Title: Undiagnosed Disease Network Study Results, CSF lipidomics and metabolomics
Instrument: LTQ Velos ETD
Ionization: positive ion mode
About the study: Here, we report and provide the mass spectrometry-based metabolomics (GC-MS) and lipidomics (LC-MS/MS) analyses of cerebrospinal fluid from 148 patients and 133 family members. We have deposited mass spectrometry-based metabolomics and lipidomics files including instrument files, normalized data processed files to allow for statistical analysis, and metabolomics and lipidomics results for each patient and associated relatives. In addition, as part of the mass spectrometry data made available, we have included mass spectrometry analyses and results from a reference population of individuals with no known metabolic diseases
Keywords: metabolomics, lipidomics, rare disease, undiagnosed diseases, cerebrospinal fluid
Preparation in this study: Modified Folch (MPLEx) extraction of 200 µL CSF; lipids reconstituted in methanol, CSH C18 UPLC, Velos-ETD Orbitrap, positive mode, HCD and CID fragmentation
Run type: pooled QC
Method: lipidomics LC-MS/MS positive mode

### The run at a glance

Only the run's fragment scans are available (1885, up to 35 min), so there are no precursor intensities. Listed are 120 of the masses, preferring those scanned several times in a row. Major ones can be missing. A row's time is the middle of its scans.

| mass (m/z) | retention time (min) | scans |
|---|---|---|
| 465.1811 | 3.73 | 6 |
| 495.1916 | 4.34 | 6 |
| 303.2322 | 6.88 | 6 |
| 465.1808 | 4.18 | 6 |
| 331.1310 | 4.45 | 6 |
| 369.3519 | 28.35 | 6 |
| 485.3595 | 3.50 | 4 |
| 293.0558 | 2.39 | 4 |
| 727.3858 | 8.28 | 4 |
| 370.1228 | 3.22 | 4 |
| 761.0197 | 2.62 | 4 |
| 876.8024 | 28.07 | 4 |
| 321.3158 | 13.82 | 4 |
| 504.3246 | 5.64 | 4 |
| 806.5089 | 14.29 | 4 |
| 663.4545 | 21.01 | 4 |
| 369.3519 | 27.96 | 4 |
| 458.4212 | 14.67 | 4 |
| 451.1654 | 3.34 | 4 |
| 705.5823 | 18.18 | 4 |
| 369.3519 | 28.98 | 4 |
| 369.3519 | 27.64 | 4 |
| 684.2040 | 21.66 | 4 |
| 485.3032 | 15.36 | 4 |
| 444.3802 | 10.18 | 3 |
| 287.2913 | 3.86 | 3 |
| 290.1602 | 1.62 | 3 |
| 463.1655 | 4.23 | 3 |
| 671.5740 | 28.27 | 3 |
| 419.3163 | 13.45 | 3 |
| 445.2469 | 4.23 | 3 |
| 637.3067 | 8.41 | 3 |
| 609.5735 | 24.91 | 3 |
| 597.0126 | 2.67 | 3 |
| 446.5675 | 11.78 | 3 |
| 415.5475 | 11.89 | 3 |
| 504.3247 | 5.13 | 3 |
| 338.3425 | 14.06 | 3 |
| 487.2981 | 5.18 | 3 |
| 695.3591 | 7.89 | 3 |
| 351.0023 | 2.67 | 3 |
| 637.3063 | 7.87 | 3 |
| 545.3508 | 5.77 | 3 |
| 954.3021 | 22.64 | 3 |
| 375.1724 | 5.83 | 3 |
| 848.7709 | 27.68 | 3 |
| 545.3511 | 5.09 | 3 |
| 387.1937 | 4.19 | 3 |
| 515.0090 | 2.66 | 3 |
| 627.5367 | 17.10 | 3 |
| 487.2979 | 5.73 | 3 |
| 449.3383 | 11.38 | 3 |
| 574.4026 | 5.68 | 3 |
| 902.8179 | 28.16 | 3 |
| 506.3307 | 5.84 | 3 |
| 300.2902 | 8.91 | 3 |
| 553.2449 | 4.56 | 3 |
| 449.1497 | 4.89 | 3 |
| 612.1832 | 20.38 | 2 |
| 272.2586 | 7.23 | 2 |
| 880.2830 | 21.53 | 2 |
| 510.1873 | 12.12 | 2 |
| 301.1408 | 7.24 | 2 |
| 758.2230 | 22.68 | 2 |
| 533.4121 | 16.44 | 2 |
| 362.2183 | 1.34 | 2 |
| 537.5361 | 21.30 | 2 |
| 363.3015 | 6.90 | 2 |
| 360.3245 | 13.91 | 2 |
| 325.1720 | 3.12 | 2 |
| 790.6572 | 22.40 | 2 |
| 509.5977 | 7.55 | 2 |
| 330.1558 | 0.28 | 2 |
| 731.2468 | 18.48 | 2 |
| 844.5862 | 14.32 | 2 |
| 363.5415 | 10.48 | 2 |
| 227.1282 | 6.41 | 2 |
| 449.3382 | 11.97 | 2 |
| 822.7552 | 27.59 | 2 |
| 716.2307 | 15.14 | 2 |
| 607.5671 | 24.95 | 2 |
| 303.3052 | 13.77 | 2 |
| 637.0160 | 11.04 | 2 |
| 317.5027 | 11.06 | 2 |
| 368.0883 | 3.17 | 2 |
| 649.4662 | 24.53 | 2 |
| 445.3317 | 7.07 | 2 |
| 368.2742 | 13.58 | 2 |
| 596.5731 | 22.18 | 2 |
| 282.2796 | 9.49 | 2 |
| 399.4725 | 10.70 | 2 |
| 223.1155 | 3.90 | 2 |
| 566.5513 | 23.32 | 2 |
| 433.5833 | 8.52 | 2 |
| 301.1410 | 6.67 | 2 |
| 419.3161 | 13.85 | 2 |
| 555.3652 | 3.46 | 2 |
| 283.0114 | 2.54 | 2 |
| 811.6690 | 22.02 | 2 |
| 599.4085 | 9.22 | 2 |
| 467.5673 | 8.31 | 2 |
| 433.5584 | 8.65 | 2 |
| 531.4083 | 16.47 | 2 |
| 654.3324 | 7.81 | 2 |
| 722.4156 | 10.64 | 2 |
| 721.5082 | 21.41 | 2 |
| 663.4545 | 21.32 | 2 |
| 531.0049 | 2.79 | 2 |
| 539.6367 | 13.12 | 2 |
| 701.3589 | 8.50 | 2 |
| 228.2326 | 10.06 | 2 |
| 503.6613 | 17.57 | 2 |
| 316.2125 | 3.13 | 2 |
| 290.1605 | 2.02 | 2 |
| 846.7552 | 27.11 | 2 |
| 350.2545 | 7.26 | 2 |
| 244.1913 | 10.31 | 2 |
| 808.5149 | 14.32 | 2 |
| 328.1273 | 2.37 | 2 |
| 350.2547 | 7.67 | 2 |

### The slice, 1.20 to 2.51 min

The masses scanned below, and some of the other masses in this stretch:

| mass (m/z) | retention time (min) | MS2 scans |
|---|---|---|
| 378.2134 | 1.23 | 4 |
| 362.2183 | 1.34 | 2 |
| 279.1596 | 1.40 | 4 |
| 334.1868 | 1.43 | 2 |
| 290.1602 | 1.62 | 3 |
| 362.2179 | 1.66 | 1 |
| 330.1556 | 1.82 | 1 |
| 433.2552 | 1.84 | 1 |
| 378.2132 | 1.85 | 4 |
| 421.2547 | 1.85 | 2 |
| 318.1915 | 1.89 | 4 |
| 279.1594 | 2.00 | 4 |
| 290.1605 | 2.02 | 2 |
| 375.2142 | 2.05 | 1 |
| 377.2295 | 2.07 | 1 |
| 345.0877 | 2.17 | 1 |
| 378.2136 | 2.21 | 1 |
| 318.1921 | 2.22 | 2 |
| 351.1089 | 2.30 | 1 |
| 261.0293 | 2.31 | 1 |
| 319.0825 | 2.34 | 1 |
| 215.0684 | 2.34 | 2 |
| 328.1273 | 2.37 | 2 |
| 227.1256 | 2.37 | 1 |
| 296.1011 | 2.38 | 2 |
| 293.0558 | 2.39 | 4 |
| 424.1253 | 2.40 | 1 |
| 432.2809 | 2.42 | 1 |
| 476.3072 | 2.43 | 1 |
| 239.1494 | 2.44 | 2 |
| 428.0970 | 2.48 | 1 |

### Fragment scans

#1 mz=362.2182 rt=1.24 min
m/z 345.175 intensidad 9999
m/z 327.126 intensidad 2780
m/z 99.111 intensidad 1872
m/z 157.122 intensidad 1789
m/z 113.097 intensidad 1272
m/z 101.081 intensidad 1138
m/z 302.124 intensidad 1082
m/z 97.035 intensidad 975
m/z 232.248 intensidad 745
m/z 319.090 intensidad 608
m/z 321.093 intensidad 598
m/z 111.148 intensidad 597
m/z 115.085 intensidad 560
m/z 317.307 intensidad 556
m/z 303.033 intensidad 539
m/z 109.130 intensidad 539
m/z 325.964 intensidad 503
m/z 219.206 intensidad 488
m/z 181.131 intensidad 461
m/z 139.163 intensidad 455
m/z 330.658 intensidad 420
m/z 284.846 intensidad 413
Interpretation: Composition C17H32NO7+; not identified further. This scan alone may not settle the call. Some main peaks are unassigned, so the spectrum may be mixed.

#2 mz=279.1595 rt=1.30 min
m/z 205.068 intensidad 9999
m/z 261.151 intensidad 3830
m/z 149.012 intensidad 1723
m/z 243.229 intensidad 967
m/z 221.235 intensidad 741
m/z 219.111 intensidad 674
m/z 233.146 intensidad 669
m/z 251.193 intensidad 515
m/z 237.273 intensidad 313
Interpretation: Composition C16H23O4+; not identified further. This scan alone may not settle the call. Some main peaks are unassigned, so the spectrum may be mixed.

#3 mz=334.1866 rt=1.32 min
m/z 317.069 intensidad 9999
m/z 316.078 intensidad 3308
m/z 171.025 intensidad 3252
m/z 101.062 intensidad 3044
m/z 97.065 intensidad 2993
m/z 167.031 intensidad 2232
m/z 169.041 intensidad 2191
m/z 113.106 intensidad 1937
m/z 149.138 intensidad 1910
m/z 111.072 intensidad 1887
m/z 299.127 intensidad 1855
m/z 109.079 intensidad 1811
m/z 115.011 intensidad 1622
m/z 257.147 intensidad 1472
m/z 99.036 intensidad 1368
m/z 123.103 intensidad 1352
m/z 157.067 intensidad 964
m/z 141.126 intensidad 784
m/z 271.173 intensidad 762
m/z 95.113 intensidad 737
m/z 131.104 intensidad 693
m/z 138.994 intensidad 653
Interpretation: Ion formula probably C15H28NO7+. This scan alone may not settle the call. Some main peaks are unassigned, so the spectrum may be mixed.

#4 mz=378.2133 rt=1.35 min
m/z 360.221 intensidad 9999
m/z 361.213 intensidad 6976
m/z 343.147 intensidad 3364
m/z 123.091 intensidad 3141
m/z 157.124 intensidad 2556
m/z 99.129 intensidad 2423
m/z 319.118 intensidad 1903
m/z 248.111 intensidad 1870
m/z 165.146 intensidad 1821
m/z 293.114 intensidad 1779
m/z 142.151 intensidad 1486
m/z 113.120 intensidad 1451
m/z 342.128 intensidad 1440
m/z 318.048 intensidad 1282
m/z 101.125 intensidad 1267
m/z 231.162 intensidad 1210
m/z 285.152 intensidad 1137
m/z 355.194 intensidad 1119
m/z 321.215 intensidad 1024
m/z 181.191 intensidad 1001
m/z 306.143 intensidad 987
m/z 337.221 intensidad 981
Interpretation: Ion formula probably C17H32NO8+. This scan alone may not settle the call. Some main peaks are unassigned, so the spectrum may be mixed.

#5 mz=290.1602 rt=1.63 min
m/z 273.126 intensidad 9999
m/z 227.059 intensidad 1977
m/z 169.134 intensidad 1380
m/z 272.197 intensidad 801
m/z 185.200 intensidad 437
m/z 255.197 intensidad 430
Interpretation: Composition C13H24NO6+; not identified further. This scan alone may not settle the call. Some main peaks are unassigned, so the spectrum may be mixed.

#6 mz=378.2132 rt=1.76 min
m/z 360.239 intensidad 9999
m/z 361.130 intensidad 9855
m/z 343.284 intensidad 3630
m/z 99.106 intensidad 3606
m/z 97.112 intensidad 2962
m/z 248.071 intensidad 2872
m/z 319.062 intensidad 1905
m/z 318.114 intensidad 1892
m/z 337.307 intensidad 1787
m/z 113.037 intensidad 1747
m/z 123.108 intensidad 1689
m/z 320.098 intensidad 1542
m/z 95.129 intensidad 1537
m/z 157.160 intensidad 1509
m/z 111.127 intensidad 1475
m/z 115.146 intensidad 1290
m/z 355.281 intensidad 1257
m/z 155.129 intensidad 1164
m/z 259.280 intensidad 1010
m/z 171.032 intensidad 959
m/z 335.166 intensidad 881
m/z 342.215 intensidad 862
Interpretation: Ion formula probably C17H32NO8+. This scan alone may not settle the call. Some main peaks are unassigned, so the spectrum may be mixed.

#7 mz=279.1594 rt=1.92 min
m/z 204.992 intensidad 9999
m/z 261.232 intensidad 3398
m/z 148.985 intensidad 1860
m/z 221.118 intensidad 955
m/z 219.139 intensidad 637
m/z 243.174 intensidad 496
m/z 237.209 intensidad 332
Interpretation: Assigned ions: 221.118 C13H17O3+, 219.139 C14H19O2+. Ion formula probably C16H23O4+. Some main peaks are unassigned, so the spectrum may be mixed.

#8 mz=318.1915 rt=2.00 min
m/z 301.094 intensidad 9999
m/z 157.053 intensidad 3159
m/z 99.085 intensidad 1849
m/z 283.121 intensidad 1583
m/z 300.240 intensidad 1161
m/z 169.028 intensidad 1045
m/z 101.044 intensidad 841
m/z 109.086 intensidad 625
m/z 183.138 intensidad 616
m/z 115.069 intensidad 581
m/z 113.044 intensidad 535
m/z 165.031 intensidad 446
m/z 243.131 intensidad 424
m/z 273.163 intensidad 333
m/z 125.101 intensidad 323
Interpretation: Composition C15H28NO6+; not identified further. This scan alone may not settle the call. Some main peaks are unassigned, so the spectrum may be mixed.

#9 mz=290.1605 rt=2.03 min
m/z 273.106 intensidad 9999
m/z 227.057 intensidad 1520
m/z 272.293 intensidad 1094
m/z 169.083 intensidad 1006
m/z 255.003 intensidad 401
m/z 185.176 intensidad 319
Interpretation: Composition C13H24NO6+; not identified further. This scan alone may not settle the call. Some main peaks are unassigned, so the spectrum may be mixed.

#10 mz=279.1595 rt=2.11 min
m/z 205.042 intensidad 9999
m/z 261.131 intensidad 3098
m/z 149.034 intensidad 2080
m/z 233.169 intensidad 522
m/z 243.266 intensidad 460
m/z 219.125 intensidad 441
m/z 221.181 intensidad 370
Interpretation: Composition C16H23O4+; not identified further. This scan alone may not settle the call. Some main peaks are unassigned, so the spectrum may be mixed.

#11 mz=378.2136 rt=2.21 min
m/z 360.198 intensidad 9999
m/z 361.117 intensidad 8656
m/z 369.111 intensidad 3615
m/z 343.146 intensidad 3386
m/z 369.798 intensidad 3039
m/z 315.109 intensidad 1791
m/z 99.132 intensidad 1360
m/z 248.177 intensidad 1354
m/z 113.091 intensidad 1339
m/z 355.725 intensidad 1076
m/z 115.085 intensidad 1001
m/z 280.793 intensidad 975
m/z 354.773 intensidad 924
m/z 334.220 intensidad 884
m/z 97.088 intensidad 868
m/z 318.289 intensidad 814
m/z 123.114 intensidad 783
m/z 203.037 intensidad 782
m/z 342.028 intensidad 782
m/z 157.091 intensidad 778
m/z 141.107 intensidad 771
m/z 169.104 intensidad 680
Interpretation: Ion formula probably C17H32NO8+. This scan alone may not settle the call. Some main peaks are unassigned, so the spectrum may be mixed.

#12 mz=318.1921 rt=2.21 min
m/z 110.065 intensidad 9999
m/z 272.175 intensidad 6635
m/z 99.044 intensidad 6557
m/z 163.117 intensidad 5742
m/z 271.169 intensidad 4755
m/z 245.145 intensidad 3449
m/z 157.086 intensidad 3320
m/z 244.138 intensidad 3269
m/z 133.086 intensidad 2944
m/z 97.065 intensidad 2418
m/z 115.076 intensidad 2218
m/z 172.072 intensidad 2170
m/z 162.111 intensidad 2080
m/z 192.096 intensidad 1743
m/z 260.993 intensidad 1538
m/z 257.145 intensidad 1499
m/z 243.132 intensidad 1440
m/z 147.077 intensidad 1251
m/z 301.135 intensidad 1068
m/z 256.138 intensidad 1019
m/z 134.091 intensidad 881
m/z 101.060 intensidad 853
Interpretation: Composition C15H28NO6+; not identified further. This scan alone may not settle the call.

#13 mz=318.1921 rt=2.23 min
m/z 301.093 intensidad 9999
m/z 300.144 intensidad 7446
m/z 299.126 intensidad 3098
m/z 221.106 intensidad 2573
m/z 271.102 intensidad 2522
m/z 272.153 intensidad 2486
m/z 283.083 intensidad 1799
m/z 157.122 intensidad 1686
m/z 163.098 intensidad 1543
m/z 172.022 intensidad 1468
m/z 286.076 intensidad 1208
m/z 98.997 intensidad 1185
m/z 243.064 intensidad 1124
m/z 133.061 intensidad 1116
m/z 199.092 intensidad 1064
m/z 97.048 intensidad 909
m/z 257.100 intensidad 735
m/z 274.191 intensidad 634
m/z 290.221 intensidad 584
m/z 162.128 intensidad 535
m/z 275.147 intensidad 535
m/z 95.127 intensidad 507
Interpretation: Ion formula probably C15H28NO6+. This scan alone may not settle the call. Some main peaks are unassigned, so the spectrum may be mixed.

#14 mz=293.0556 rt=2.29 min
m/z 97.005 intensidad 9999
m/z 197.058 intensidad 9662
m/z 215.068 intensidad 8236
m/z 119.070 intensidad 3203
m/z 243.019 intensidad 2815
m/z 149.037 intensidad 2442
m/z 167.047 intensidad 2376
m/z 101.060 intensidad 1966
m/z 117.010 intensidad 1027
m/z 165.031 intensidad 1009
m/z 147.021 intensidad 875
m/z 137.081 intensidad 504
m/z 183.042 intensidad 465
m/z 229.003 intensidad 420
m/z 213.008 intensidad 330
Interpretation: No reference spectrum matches. Ranked ion formulas (unconfirmed): C7H19O8P2+, score 0.44; C12H15NaO5P+, score 0.14. Low-mass fragments fit 137.081 C5H13O4+, 119.070 C5H11O3+, 101.060 C5H9O2+.

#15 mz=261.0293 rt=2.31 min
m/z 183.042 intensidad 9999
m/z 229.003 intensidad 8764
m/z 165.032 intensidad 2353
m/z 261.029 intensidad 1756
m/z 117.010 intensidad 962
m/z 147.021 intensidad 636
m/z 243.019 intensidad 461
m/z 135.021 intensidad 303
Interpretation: Likely metal adduct ion.

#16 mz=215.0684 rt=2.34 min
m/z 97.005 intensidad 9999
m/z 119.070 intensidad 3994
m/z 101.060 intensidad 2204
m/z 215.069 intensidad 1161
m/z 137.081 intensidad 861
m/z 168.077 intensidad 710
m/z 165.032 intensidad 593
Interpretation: Ion formula probably C6H16O6P+. Class: Organic phosphonic acids and derivatives.

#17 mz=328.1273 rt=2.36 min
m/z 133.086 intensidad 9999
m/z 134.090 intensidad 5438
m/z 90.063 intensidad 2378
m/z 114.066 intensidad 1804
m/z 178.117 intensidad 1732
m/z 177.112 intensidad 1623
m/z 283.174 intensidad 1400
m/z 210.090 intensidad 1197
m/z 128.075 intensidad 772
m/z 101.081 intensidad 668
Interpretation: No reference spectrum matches. No formula scored well. Low-mass fragments fit 133.086 C6H13O3+, 114.066 C4H8N3O+. Commonly read as 133.086 (polyethylene glycol unit), though other structures fit.

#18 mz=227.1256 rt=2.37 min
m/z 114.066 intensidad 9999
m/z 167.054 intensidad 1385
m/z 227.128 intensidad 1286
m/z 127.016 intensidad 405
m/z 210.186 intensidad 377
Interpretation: Ion formula probably C8H15N6O2+. This spectrum alone may not be enough to confirm it.

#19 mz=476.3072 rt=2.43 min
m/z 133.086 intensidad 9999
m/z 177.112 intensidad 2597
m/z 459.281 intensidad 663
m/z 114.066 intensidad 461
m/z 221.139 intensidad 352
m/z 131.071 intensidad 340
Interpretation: Likely decaethylene glycol, OCCOCCOCCOCCOCCOCCOCCOCCOCCOCCO (C20H42O11, [M+NH4]+).
Ranked candidates for C20H42O11 [M+NH4]+: decaethylene glycol, OCCOCCOCCOCCOCCOCCOCCOCCOCCOCCO, p=0.86 | something else, p=0.14

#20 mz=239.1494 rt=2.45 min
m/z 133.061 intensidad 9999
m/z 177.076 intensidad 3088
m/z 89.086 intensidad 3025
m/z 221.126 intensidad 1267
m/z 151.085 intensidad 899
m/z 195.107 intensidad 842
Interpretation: Composition C10H23O6+; not identified further. This scan alone may not settle the call. Some main peaks are unassigned, so the spectrum may be mixed.

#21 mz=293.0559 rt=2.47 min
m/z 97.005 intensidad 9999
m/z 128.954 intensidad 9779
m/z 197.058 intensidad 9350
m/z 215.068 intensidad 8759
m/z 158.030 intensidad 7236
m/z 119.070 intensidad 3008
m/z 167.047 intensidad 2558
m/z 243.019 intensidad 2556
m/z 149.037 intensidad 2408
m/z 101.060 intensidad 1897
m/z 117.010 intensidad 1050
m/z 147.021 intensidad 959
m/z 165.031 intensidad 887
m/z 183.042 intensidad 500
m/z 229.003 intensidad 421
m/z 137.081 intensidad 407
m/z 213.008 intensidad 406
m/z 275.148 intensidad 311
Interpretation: Ion formula probably C7H19O8P2+. This ion alone may not settle the call.

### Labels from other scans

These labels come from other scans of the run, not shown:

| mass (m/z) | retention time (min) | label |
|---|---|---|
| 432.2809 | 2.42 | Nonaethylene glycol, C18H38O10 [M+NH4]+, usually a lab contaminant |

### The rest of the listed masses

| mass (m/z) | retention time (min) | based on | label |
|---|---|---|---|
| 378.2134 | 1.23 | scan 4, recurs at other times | tentatively C17H32NO8+ (the spectrum may be mixed) (perhaps background, or a peak's tail) |
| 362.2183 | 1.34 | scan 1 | probably C17H32NO7+ (the spectrum may be mixed) |
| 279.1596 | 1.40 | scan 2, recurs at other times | probably C16H23O4+ (the spectrum may be mixed) (perhaps background, or a peak's tail) |
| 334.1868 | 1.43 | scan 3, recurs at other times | tentatively C15H28NO7+ (the spectrum may be mixed) (perhaps background, or a peak's tail) |
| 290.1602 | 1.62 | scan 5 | probably C13H24NO6+ (the spectrum may be mixed) |
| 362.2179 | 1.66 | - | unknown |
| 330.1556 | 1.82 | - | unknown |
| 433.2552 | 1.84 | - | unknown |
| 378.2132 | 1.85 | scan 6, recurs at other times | tentatively C17H32NO8+ (the spectrum may be mixed) (perhaps background, or a peak's tail) |
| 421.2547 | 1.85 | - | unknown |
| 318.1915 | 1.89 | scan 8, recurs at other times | probably C15H28NO6+ (the spectrum may be mixed) (perhaps background, or a peak's tail) |
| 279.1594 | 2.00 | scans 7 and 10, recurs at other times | tentatively C16H23O4+ (the spectrum may be mixed) (perhaps background, or a peak's tail) |
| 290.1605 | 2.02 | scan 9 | probably C13H24NO6+ (the spectrum may be mixed) |
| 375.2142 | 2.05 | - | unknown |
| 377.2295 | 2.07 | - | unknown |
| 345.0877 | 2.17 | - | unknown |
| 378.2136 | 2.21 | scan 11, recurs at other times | tentatively C17H32NO8+ (the spectrum may be mixed) (perhaps background, or a peak's tail) |
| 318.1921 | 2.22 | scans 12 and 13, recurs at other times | probably C15H28NO6+ (perhaps background, or a peak's tail) |
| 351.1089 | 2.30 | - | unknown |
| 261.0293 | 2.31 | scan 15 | probably a metal adduct ion |
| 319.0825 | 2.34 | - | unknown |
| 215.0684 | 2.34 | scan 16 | tentatively C6H16O6P+ |
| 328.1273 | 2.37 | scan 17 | unknown |
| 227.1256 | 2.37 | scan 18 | tentatively C8H15N6O2+ |
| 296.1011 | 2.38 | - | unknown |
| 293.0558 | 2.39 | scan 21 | tentatively C7H19O8P2+ |
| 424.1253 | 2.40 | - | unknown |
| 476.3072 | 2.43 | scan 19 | likely decaethylene glycol, C20H42O11 [M+NH4]+, usually a lab contaminant |
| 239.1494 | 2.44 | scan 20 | probably C10H23O6+ (the spectrum may be mixed) |
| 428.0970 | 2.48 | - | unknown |